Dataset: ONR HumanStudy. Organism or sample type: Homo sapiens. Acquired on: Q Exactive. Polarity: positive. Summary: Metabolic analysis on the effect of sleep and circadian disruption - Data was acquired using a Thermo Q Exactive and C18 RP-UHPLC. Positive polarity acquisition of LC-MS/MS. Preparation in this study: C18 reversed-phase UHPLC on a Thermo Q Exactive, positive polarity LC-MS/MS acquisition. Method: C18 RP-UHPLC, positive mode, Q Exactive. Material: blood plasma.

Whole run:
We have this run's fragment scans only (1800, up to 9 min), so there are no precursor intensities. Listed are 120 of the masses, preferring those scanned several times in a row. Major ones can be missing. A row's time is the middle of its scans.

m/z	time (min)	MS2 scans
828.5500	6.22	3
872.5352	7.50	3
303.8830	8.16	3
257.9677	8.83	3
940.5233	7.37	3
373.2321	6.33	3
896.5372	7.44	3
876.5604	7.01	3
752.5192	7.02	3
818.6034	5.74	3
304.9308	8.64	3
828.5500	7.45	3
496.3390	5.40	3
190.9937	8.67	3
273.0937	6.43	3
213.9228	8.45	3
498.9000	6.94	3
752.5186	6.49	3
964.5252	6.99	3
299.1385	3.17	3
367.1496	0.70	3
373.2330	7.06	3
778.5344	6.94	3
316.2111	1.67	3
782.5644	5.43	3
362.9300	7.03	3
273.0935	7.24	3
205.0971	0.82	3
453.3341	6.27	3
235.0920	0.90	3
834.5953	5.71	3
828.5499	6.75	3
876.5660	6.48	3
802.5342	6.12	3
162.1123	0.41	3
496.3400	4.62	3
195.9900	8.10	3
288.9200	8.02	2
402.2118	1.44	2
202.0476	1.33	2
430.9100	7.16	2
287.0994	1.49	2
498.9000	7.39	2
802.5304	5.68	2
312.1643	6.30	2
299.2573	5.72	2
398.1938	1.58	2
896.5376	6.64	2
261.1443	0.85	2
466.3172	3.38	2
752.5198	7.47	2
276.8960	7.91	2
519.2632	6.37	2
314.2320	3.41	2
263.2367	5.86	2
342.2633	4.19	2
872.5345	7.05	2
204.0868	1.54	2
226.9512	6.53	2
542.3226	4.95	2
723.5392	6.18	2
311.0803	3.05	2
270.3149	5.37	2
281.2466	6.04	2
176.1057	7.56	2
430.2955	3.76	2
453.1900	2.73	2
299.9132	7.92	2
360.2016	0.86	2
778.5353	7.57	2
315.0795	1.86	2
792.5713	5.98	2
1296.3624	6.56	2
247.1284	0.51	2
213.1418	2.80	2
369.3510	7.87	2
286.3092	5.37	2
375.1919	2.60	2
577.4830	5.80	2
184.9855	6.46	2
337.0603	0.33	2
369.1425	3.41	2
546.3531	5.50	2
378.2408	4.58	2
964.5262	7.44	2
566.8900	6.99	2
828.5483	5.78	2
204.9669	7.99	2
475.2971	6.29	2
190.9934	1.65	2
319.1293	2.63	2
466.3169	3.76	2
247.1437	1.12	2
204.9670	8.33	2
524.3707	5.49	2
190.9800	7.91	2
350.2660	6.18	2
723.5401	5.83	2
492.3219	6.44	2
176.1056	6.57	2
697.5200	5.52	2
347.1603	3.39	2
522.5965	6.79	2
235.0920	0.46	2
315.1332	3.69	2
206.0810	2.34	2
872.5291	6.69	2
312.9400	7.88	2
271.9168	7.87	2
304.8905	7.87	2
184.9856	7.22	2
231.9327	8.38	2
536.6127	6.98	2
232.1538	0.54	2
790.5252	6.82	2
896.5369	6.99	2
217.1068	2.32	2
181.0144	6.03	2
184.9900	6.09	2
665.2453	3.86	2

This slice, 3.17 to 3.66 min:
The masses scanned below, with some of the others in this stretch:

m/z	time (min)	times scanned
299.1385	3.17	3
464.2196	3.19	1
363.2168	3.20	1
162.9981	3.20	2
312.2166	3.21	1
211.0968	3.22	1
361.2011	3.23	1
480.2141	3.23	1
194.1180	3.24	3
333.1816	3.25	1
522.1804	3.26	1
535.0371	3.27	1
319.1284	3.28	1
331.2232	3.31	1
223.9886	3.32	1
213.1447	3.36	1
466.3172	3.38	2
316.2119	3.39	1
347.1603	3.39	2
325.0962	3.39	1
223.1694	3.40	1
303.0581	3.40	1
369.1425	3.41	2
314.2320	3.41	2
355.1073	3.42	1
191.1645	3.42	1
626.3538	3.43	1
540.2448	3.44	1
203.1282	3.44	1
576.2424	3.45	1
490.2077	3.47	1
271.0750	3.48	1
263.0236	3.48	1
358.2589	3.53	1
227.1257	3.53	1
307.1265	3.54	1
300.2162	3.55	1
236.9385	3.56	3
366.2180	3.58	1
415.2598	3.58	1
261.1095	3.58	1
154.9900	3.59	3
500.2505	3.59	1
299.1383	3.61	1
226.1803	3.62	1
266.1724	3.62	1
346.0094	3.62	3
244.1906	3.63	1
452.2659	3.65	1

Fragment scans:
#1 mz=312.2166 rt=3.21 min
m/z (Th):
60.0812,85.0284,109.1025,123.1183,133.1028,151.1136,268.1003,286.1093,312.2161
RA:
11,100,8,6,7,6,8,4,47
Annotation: Ion formula probably C17H30NO4+. This scan alone may not settle the call. (p = 0.82).
Peak formulas, by exact mass: 312.2161 C17H30NO4+ (precursor) | 85.0284 C4H5O2+ | 60.0812 C3H10N+

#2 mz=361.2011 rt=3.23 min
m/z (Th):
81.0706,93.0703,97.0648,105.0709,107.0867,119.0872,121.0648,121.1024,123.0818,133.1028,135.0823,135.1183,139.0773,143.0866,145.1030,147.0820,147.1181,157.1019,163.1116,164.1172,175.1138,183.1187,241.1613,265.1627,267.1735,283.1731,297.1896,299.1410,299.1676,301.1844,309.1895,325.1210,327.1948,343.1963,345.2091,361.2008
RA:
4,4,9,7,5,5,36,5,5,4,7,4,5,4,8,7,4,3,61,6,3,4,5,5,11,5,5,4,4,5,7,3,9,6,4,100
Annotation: Tentatively Cortisone, CC12CCC(=O)C=C1CCC1C2C(=O)CC2(C)C1CCC2(O)C(=O)CO (C21H28O5, [M+H]+). (p = 0.55).
Chance of each structure for C21H28O5 [M+H]+: Cortisone, CC12CCC(=O)C=C1CCC1C2C(=O)CC2(C)C1CCC2(O)C(=O)CO, p=55% | aldosterone hemiacetal, CC12CCC(=O)C=C1CCC1C2C2CC3(C(O)O2)C(C(=O)CO)CCC13, p=7% | Cinerin ii, CC=CCC1=C(C)C(OC(=O)C2C(C=C(C)C(=O)OC)C2(C)C)CC1=O, p=4% | CC12CCC(=O)C=C1CCC1C2C(=O)CC2(CO)C(C(=O)CO)CCC12 (in silico), p=3% | none of these, p=31%
Peak formulas, by exact mass: 361.2008 C21H29O5+ (precursor) | 267.1735 C19H23O+ (loss of C2H6O4) | 163.1116 C11H15O+ | 157.1019 C12H13+ | 121.0648 C8H9O+ | 105.0709 C8H9+ | 97.0648 C6H9O+ | 93.0703 C7H9+ | 81.0706 C6H9+

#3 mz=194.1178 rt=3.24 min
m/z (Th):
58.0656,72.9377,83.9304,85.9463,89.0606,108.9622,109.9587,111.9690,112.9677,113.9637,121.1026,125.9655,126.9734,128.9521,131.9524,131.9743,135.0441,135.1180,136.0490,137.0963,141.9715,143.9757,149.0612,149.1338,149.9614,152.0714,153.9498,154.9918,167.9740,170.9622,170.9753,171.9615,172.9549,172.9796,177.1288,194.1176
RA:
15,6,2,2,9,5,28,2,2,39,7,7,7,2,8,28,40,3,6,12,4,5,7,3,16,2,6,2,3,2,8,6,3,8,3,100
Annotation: Ion formula probably C11H16NO2+.

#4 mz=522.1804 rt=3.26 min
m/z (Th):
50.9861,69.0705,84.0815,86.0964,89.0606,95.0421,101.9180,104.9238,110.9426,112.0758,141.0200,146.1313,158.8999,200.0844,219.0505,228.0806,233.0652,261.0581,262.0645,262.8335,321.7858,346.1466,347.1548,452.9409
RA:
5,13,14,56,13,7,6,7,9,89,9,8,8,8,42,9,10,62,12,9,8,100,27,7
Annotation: Losses from the precursor: C6H8O6 to 346.1466. By mass alone: 89.0606 C4H9O2+, 86.0964 C5H12N+, 84.0815 C5H10N+, 69.0705 C5H9+. Formula candidates: C21H32NO14+, score 0.29. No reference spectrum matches.

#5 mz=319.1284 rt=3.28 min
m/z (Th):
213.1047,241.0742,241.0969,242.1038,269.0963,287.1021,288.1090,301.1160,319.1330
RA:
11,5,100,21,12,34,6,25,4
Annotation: Ion C16H19N2O5+, likely [M+H]+ of C16H18N2O5; structure open. (p = 0.87).
Peak formulas, by exact mass: 301.1160 C16H17N2O4+ (loss of H2O) | 287.1021 C15H15N2O4+ (loss of CH4O) | 242.1038 C11H16NO5+ (loss of C5H3N) | 241.0969 C14H13N2O2+ (loss of C2H6O3)

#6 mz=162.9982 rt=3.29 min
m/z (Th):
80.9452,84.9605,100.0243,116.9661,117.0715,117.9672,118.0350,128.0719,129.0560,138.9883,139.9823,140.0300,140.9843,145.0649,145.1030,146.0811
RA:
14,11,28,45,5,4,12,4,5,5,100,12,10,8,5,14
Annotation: Likely inorganic or metal-containing ion. This scan alone may not settle the call. (p = 0.78)

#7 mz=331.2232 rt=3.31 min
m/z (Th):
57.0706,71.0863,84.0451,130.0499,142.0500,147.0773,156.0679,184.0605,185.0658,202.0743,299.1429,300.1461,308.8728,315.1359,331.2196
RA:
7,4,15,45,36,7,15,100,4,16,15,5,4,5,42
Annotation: Ion formula probably C16H31N2O5+.

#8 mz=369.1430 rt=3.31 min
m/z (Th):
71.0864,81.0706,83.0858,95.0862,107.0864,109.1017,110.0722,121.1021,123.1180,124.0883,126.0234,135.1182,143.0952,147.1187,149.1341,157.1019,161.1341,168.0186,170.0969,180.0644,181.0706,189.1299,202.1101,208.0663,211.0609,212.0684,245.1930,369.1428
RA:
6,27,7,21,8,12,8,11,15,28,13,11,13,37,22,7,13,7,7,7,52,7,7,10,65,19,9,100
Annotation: Ion formula probably C18H22N2NaO5+. Another ion of the same compound would help confirm this. (p = 0.73).
Peak formulas, by exact mass: 369.1428 C18H22N2NaO5+ (precursor) | 212.0684 C11H11NNaO2+ | 211.0609 C10H11O5+ | 202.1101 C12H14N2O+• | 180.0644 C9H10NO3+ | 170.0969 C12H12N+ | 168.0186 C9H5NaO2+• | 157.1019 C12H13+ | 121.1021 C9H13+ | 109.1017 C8H13+ | 107.0864 C8H11+ | 95.0862 C7H11+ | 83.0858 C6H11+ | 81.0706 C6H9+ | 71.0864 C5H11+

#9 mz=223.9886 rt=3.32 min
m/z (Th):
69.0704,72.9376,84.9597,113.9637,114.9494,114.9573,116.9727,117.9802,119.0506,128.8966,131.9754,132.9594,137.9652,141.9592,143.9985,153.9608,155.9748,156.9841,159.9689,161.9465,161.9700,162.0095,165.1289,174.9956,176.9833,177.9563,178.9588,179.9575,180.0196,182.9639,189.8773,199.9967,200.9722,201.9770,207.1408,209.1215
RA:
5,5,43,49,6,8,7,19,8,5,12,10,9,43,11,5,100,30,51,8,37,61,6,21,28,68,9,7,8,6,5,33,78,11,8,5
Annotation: Likely inorganic or metal-containing ion. This scan alone may not settle the call. (p = 0.78)

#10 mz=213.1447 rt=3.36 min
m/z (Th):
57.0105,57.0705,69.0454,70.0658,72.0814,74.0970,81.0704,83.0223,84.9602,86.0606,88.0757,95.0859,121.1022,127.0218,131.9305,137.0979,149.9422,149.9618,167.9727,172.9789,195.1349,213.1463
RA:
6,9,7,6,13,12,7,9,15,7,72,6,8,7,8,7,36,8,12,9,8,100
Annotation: Losses from the precursor: H2O to 195.1349. By mass alone: 121.1022 C9H13+, 74.0970 C4H12N+. Formula: undetermined. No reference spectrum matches.

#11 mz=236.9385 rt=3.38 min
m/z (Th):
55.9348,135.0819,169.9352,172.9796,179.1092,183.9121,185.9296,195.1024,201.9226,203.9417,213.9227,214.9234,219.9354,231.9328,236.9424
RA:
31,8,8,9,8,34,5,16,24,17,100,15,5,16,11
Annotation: Likely inorganic or metal-containing ion. (p = 0.80)

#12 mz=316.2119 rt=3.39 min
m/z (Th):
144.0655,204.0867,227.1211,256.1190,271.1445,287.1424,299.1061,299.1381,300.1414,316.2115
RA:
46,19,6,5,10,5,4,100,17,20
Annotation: Composition C16H30NO5+; not identified further. This scan alone may not settle the call. Some main peaks are unassigned, so the spectrum may be mixed.

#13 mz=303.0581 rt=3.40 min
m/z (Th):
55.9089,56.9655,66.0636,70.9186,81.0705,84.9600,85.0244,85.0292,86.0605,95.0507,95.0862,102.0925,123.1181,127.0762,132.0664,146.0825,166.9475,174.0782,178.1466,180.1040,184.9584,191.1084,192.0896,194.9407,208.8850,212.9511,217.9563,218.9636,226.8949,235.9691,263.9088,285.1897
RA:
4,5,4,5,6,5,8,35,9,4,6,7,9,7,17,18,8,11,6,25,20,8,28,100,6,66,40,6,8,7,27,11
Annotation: Likely inorganic or metal-containing ion. (p = 0.80)

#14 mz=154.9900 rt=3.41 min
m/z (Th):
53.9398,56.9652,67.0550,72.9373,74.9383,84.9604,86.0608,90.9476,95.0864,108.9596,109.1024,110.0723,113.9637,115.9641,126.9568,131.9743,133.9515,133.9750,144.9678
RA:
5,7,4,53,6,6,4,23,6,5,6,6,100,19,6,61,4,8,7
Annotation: Likely inorganic or metal-containing ion. This scan alone may not settle the call. (p = 0.78)

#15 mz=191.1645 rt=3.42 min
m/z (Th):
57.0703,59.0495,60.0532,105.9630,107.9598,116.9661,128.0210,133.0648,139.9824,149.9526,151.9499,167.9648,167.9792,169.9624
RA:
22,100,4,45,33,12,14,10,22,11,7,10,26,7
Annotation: Ion formula probably C10H23O3+. Some main peaks are unassigned, so the spectrum may be mixed.

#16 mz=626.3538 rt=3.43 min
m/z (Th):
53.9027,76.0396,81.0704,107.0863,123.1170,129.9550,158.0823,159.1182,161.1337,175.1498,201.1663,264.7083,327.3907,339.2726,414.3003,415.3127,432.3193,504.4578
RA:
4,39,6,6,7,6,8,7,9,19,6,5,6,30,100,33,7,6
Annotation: [M+H]+ of C32H51NO11; a weak lead is Glycochenodeoxycholic acid 3-glucuronide, CC(CCC(=O)NCC(=O)O)C1CCC2C3C(O)CC4CC(OC5OC(C(=O)O)C(O)C(O)C5O)CCC4(C)C3CCC12C or something close to it. (p = 0.51). Class: Steroids and steroid derivatives. This scan alone may not settle the call.
Chance of each structure for C32H51NO11 [M+H]+: Glycochenodeoxycholic acid 3-glucuronide, CC(CCC(=O)NCC(=O)O)C1CCC2C3C(O)CC4CC(OC5OC(C(=O)O)C(O)C(O)C5O)CCC4(C)C3CCC12C, p=19% | none of these, p=81%
Peak formulas, by exact mass: 414.3003 C26H40NO3+ | 123.1170 C9H15+ | 107.0863 C8H11+ | 81.0704 C6H9+ | 76.0396 C2H6NO2+

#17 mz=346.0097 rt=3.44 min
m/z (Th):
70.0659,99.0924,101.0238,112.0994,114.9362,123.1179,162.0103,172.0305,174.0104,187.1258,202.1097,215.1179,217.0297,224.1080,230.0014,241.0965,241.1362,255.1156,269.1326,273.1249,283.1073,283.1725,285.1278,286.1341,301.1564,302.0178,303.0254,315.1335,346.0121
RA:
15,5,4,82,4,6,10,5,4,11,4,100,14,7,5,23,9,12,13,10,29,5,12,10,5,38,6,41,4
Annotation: By mass alone: 99.0924 C5H11N2+, 70.0659 C4H8N+. Formula: undetermined. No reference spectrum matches.

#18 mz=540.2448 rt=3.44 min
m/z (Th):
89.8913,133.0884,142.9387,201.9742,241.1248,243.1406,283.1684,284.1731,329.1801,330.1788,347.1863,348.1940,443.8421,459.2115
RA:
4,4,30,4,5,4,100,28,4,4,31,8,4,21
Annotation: Composition C26H38NO11+; not identified further. This scan alone may not settle the call. (p = 0.95).
Peak formulas, by exact mass: 459.2115 C21H33NO10+• | 348.1940 C23H26NO2+ | 347.1863 C20H27O5+ | 329.1801 C13H29O9+ | 283.1684 C19H23O2+

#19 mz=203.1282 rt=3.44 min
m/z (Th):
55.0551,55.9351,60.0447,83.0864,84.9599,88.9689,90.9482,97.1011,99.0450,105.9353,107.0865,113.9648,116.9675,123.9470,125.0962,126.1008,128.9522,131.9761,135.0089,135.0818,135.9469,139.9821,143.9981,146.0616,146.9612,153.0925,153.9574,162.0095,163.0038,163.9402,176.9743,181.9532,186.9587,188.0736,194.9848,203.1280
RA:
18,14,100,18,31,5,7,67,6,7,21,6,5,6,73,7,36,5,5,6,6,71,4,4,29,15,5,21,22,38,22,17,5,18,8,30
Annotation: Ion formula probably C10H19O4+. Some main peaks are unassigned, so the spectrum may be mixed.

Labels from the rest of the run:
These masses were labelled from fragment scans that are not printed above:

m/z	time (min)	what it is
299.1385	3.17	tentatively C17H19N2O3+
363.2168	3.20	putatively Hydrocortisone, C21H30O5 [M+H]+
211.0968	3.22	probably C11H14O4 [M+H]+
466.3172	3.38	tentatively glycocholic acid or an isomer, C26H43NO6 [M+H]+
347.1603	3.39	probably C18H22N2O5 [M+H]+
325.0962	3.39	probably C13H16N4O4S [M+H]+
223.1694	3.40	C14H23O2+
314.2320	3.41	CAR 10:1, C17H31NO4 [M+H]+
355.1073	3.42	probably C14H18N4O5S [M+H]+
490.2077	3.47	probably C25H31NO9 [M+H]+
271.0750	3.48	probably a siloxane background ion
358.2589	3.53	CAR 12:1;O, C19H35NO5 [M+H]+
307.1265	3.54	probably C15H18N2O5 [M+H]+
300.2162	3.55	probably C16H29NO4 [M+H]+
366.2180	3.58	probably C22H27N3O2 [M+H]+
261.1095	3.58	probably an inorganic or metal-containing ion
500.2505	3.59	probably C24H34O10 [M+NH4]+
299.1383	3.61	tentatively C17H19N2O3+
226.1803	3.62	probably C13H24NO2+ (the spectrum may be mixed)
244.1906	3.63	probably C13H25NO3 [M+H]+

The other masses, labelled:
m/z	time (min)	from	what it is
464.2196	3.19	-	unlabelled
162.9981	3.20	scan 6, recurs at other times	probably an inorganic or metal-containing ion (perhaps background, or a peak's tail)
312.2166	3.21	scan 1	tentatively C17H30NO4+
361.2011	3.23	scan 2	tentatively Cortisone, C21H28O5 [M+H]+
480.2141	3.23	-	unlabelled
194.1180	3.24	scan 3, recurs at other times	tentatively C11H16NO2+ (perhaps background, or a peak's tail)
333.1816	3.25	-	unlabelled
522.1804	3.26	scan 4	unlabelled
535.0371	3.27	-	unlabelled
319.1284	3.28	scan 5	probably C16H18N2O5 [M+H]+
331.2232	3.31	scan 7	tentatively C16H31N2O5+
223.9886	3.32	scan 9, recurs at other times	probably an inorganic or metal-containing ion (perhaps background, or a peak's tail)
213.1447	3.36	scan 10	unlabelled
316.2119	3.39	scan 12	probably C16H30NO5+ (the spectrum may be mixed)
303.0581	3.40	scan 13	probably an inorganic or metal-containing ion
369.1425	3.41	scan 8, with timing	probably [M+Na]+ of the molecule that gives 347.1603 (C18H22N2O5)
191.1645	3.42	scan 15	tentatively C10H23O3+ (the spectrum may be mixed)
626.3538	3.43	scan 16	tentatively Glycochenodeoxycholic acid 3-glucuronide or an isomer, C32H51NO11 [M+H]+
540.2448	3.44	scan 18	probably C26H38NO11+
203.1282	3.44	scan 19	tentatively C10H19O4+ (the spectrum may be mixed)
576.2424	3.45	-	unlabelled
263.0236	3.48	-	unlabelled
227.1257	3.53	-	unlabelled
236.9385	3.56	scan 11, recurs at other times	probably an inorganic or metal-containing ion (perhaps background, or a peak's tail)
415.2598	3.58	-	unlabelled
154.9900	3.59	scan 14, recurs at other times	probably an inorganic or metal-containing ion (perhaps background, or a peak's tail)
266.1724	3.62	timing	probably [M+Na]+ of the molecule that gives 244.1906 (C13H25NO3)
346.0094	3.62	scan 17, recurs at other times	unlabelled (perhaps background, or a peak's tail)
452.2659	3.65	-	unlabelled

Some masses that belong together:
- At 3.39 min, 2 masses probably come from one molecule, C18H22N2O5: 347.1603 [M+H]+ and 369.1425 [M+Na]+.
- At 3.63 min, 2 masses probably come from one molecule, C13H25NO3: 244.1906 [M+H]+ and 266.1724 [M+Na]+.